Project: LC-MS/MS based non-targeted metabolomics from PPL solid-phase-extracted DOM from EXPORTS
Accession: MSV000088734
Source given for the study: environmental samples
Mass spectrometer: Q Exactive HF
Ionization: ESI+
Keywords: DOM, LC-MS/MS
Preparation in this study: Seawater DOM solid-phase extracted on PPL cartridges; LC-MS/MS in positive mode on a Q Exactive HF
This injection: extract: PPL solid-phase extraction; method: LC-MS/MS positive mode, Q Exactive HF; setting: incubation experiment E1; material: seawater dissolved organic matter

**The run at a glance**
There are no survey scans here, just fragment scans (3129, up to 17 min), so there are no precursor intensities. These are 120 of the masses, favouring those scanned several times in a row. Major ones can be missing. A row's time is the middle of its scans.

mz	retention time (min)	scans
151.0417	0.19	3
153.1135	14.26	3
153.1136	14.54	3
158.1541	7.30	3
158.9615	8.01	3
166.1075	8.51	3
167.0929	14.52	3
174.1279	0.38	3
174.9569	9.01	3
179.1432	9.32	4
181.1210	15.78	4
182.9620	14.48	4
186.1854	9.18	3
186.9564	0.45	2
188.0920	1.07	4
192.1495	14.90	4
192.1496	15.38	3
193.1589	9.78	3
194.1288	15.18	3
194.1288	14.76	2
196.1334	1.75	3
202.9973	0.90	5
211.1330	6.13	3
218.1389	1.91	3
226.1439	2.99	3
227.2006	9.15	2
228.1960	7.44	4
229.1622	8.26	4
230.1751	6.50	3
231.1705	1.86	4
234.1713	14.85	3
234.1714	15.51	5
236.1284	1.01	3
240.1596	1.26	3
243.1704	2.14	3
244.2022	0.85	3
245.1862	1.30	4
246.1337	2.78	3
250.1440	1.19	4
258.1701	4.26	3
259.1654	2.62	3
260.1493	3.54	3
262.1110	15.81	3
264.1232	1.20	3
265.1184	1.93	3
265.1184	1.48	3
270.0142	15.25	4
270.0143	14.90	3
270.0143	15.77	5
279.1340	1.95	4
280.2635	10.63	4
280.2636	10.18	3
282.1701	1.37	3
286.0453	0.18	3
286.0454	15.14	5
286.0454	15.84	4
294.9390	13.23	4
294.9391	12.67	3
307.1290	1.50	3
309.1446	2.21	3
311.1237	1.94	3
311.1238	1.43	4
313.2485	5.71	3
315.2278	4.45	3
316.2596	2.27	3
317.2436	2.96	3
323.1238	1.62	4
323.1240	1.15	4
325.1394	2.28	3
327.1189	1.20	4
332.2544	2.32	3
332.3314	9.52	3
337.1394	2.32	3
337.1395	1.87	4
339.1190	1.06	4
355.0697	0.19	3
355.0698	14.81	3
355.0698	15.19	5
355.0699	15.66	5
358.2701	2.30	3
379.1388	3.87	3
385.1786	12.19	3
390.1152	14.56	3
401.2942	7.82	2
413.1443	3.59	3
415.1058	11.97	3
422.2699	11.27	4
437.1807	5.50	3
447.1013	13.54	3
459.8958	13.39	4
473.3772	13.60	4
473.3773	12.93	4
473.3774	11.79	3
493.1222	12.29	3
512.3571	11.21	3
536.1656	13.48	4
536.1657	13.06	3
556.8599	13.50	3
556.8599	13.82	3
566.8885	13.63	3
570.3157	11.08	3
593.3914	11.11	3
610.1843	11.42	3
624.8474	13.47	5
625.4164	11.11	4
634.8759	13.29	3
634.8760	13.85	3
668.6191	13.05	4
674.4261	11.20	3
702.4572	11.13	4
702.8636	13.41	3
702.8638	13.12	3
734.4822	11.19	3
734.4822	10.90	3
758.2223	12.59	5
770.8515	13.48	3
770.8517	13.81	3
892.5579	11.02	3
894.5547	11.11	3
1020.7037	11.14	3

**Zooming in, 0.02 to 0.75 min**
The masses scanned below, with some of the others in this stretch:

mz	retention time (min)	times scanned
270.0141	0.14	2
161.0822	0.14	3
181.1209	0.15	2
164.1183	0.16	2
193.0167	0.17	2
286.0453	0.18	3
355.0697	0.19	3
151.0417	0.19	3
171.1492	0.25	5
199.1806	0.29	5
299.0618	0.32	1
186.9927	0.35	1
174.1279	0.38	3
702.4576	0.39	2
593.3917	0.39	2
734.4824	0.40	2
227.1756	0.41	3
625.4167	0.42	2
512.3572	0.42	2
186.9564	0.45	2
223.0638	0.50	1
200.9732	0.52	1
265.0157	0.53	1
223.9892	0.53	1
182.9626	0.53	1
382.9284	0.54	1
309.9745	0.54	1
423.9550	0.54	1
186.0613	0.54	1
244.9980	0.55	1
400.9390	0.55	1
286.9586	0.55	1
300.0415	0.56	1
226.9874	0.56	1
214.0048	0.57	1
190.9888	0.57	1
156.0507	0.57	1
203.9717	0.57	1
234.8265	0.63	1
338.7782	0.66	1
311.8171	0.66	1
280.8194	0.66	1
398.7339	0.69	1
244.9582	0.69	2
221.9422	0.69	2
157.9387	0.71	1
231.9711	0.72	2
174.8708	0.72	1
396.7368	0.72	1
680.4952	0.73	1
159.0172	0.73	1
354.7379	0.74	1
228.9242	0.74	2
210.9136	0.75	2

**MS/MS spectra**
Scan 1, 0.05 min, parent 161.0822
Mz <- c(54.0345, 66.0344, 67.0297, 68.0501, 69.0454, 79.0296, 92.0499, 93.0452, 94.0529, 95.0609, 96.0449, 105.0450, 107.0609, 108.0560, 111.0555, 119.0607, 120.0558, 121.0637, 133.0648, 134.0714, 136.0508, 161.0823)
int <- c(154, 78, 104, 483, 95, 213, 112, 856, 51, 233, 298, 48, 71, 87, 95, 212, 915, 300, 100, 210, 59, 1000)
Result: Composition C8H9N4+; not identified further.
Assigned peaks: 161.0823 = C8H9N4+ precursor; 134.0714 = C7H8N3+ (loss of HCN); 133.0648 = C7H7N3+•; 121.0637 = C6H7N3+•; 120.0558 = C6H6N3+ (loss of C2H3N); 119.0607 = C7H7N2+ (loss of CH2N2); 108.0560 = C5H6N3+ (loss of C3H3N); 107.0609 = C6H7N2+ (loss of C2H2N2); 105.0450 = C6H5N2+ (loss of C2H4N2); 95.0609 = C5H7N2+ (loss of C3H2N2); 93.0452 = C5H5N2+ (loss of C3H4N2); 92.0499 = C6H6N+ (loss of C2H3N3); 79.0296 = C4H3N2+ (loss of C4H6N2); 69.0454 = C3H5N2+ (loss of C5H4N2); 68.0501 = C4H6N+ (loss of C4H3N3); 67.0297 = C3H3N2+ (loss of C5H6N2); 66.0344 = C4H4N+ (loss of C4H5N3); 54.0345 = C3H4N+

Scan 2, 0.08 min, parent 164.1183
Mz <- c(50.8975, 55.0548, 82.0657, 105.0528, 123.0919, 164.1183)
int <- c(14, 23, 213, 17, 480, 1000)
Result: Composition C9H14N3+; not identified further.
Assigned peaks: 164.1183 = C9H14N3+ precursor; 123.0919 = C7H11N2+ (loss of C2H3N); 82.0657 = C5H8N+ (loss of C4H6N2); 55.0548 = C4H7+

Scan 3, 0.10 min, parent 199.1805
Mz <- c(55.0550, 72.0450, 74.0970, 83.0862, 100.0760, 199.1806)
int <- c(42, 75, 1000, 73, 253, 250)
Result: Likely formula C11H22N2O ([M+H]+, ion C11H23N2O+). Class: Organic carbonic acids and derivatives.
Structure candidates for C11H22N2O [M+H]+, most likely first: 3-cyclohexyl-1,1-diethylurea, CCN(CC)C(=O)NC1CCCCC1 20%; not listed 80%
Assigned peaks: 199.1806 = C11H23N2O+ precursor; 100.0760 = C5H10NO+ (loss of C6H13N); 83.0862 = C6H11+; 74.0970 = C4H12N+; 72.0450 = C3H6NO+; 55.0550 = C4H7+

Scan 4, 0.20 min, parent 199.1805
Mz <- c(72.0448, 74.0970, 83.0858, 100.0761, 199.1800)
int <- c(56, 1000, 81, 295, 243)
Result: Likely formula C11H22N2O ([M+H]+, ion C11H23N2O+). Class: Organic carbonic acids and derivatives.
Structure candidates for C11H22N2O [M+H]+, most likely first: 3-cyclohexyl-1,1-diethylurea, CCN(CC)C(=O)NC1CCCCC1 20%; not listed 80%
Assigned peaks: 199.1800 = C11H23N2O+ precursor; 100.0761 = C5H10NO+ (loss of C6H13N); 83.0858 = C6H11+; 74.0970 = C4H12N+; 72.0448 = C3H6NO+

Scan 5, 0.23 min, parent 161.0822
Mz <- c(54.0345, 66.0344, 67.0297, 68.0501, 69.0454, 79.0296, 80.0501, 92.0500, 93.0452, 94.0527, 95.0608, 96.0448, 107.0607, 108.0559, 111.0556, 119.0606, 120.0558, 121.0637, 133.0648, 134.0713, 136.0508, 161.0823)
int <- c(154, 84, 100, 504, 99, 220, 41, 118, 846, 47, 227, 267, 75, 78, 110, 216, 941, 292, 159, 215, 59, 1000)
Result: Composition C8H9N4+; not identified further.
Assigned peaks: 161.0823 = C8H9N4+ precursor; 134.0713 = C7H8N3+ (loss of HCN); 133.0648 = C7H7N3+•; 121.0637 = C6H7N3+•; 120.0558 = C6H6N3+ (loss of C2H3N); 119.0606 = C7H7N2+ (loss of CH2N2); 108.0559 = C5H6N3+ (loss of C3H3N); 107.0607 = C6H7N2+ (loss of C2H2N2); 95.0608 = C5H7N2+ (loss of C3H2N2); 93.0452 = C5H5N2+ (loss of C3H4N2); 92.0500 = C6H6N+ (loss of C2H3N3); 80.0501 = C5H6N+ (loss of C3H3N3); 79.0296 = C4H3N2+ (loss of C4H6N2); 69.0454 = C3H5N2+ (loss of C5H4N2); 68.0501 = C4H6N+ (loss of C4H3N3); 67.0297 = C3H3N2+ (loss of C5H6N2); 66.0344 = C4H4N+ (loss of C4H5N3); 54.0345 = C3H4N+

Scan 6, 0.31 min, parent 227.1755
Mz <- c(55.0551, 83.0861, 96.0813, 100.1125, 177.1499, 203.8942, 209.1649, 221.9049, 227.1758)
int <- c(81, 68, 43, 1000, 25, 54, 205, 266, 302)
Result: Composition C12H23N2O2+; not identified further.
Structure candidates for C12H22N2O2 [M+H]+, most likely first: 1,8-diazacyclotetradecane-2,7-dione, O=C1CCCCC(=O)NCCCCCCN1 38%; not listed 62%
Assigned peaks: 227.1758 = C12H23N2O2+ precursor; 209.1649 = C12H21N2O+ (loss of H2O); 100.1125 = C6H14N+; 96.0813 = C6H10N+; 83.0861 = C6H11+; 55.0551 = C4H7+

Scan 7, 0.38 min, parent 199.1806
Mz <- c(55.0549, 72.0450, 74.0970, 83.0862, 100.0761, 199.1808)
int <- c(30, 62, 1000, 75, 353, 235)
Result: Likely formula C11H22N2O ([M+H]+, ion C11H23N2O+). Class: Organic carbonic acids and derivatives.
Structure candidates for C11H22N2O [M+H]+, most likely first: 3-cyclohexyl-1,1-diethylurea, CCN(CC)C(=O)NC1CCCCC1 20%; not listed 80%
Assigned peaks: 199.1808 = C11H23N2O+ precursor; 100.0761 = C5H10NO+ (loss of C6H13N); 83.0862 = C6H11+; 74.0970 = C4H12N+; 72.0450 = C3H6NO+

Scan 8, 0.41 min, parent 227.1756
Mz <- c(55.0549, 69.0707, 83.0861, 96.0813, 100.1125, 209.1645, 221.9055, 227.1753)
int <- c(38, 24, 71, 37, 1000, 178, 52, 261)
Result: Composition C12H23N2O2+; not identified further.
Structure candidates for C12H22N2O2 [M+H]+, most likely first: 1,8-diazacyclotetradecane-2,7-dione, O=C1CCCCC(=O)NCCCCCCN1 38%; not listed 62%
Assigned peaks: 227.1753 = C12H23N2O2+ precursor; 100.1125 = C6H14N+; 83.0861 = C6H11+

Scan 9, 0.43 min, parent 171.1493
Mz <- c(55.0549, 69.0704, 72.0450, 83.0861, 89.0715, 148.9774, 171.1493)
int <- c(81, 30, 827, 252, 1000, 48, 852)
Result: Likely formula C9H18N2O ([M+H]+, ion C9H19N2O+).
Structure candidates for C9H18N2O [M+H]+, most likely first: 3-Cyclohexyl-1,1-dimethylurea, CN(C)C(=O)NC1CCCCC1 14%; not listed 86%
Assigned peaks: 171.1493 = C9H19N2O+ precursor; 89.0715 = C3H9N2O+ (loss of C6H10); 83.0861 = C6H11+ (loss of C3H8N2O); 72.0450 = C3H6NO+ (loss of C6H13N); 55.0549 = C4H7+

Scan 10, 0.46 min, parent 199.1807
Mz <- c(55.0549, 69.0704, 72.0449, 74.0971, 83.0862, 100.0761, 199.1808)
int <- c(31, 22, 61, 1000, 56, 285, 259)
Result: Likely formula C11H22N2O ([M+H]+, ion C11H23N2O+). Class: Organic carbonic acids and derivatives.
Structure candidates for C11H22N2O [M+H]+, most likely first: 3-cyclohexyl-1,1-diethylurea, CCN(CC)C(=O)NC1CCCCC1 20%; not listed 80%
Assigned peaks: 199.1808 = C11H23N2O+ precursor; 100.0761 = C5H10NO+ (loss of C6H13N); 83.0862 = C6H11+; 74.0971 = C4H12N+; 72.0449 = C3H6NO+

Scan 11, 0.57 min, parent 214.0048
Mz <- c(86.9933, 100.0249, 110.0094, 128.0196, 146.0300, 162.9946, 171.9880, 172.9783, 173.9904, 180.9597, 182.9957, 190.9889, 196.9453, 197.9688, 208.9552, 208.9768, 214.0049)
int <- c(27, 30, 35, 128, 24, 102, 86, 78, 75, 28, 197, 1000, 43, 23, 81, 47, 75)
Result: Reads as inorganic or metal-containing ion. A better scan would help confirm this.

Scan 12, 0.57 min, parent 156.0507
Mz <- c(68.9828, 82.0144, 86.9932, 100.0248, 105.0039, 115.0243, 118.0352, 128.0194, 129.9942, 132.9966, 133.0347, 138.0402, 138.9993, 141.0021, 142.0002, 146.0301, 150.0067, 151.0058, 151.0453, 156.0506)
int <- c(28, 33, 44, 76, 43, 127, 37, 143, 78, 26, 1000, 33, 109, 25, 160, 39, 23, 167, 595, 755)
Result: Reads as magnesium adduct ion (MgC5H10NO3+). A better scan would help confirm this.

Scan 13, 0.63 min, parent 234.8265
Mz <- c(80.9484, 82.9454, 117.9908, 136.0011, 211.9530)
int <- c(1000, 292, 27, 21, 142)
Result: Reads as inorganic or metal-containing ion.

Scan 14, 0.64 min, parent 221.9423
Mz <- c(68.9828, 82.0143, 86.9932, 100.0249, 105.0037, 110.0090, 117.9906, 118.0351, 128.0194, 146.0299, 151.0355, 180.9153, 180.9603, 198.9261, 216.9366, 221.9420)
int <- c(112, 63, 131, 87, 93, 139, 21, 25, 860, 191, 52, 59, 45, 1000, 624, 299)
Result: Reads as metal adduct ion.

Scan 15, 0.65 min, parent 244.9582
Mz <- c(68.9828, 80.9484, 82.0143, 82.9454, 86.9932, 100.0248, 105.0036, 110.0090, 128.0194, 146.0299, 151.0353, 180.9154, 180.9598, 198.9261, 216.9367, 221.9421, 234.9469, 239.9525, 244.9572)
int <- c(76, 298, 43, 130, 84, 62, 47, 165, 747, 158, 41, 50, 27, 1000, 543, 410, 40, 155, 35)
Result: Reads as inorganic or metal-containing ion.

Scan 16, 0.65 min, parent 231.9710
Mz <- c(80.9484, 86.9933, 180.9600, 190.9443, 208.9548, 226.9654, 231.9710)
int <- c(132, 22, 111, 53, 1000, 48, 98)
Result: Reads as inorganic or metal-containing ion.

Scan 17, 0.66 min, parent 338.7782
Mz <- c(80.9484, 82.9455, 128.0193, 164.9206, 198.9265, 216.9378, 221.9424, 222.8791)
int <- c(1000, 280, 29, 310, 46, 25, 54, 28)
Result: Reads as inorganic or metal-containing ion.

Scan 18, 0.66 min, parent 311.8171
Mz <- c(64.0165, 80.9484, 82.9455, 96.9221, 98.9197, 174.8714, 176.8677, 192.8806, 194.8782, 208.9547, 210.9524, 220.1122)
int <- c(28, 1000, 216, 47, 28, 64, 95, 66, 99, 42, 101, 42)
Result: Reads as inorganic or metal-containing ion.

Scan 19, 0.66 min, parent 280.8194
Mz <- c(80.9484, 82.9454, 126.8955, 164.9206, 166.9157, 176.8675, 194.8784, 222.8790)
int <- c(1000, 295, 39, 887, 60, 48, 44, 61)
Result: Reads as inorganic or metal-containing ion.

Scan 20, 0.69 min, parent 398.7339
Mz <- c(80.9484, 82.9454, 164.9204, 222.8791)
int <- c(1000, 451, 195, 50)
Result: Reads as inorganic or metal-containing ion.

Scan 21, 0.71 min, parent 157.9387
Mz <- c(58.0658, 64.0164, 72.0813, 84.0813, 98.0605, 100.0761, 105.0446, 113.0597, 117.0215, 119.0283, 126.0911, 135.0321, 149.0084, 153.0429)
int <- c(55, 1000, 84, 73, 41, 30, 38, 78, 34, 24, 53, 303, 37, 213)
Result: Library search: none. Formula: undetermined.

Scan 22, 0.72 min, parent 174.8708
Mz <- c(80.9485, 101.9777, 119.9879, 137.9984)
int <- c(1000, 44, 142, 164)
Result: Reads as inorganic or metal-containing ion.

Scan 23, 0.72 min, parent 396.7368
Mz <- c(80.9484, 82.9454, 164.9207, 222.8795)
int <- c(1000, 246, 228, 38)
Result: Reads as inorganic or metal-containing ion.

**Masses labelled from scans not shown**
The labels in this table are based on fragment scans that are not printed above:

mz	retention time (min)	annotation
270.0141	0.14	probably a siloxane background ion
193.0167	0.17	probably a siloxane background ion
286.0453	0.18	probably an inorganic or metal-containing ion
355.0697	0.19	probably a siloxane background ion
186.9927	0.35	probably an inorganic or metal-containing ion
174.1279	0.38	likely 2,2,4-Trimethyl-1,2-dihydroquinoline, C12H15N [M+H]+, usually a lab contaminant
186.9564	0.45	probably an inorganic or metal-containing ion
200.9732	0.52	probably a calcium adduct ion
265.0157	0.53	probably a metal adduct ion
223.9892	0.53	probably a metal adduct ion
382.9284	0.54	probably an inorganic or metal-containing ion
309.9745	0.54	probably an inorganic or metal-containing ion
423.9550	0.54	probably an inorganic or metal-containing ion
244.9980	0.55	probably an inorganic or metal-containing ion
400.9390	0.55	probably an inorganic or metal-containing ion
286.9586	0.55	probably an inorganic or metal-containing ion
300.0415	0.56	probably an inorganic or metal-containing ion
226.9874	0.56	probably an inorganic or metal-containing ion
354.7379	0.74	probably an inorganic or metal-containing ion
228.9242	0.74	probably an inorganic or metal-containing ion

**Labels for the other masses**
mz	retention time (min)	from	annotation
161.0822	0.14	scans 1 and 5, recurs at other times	C8H9N4+ (perhaps background, or a peak's tail)
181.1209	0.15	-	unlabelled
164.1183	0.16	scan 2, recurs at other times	C9H14N3+ (perhaps background, or a peak's tail)
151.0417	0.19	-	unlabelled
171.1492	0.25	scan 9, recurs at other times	probably C9H18N2O [M+H]+ (perhaps background, or a peak's tail)
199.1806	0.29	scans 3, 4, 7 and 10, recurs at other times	probably C11H22N2O [M+H]+ (perhaps background, or a peak's tail)
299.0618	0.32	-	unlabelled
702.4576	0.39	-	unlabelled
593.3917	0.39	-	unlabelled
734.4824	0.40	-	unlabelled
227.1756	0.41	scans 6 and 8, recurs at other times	C12H23N2O2+ (perhaps background, or a peak's tail)
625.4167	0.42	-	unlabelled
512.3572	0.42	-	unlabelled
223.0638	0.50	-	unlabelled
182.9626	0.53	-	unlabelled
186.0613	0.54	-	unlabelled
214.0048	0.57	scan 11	probably an inorganic or metal-containing ion
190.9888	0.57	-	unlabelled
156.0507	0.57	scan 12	probably a magnesium adduct ion
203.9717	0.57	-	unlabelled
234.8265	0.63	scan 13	probably an inorganic or metal-containing ion
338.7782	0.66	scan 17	probably an inorganic or metal-containing ion
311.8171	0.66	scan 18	probably an inorganic or metal-containing ion
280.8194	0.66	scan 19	probably an inorganic or metal-containing ion
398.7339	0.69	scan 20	probably an inorganic or metal-containing ion
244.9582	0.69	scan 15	probably an inorganic or metal-containing ion
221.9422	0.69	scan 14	probably a metal adduct ion
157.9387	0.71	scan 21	unlabelled
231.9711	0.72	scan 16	probably an inorganic or metal-containing ion
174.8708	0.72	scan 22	probably an inorganic or metal-containing ion
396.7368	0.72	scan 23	probably an inorganic or metal-containing ion
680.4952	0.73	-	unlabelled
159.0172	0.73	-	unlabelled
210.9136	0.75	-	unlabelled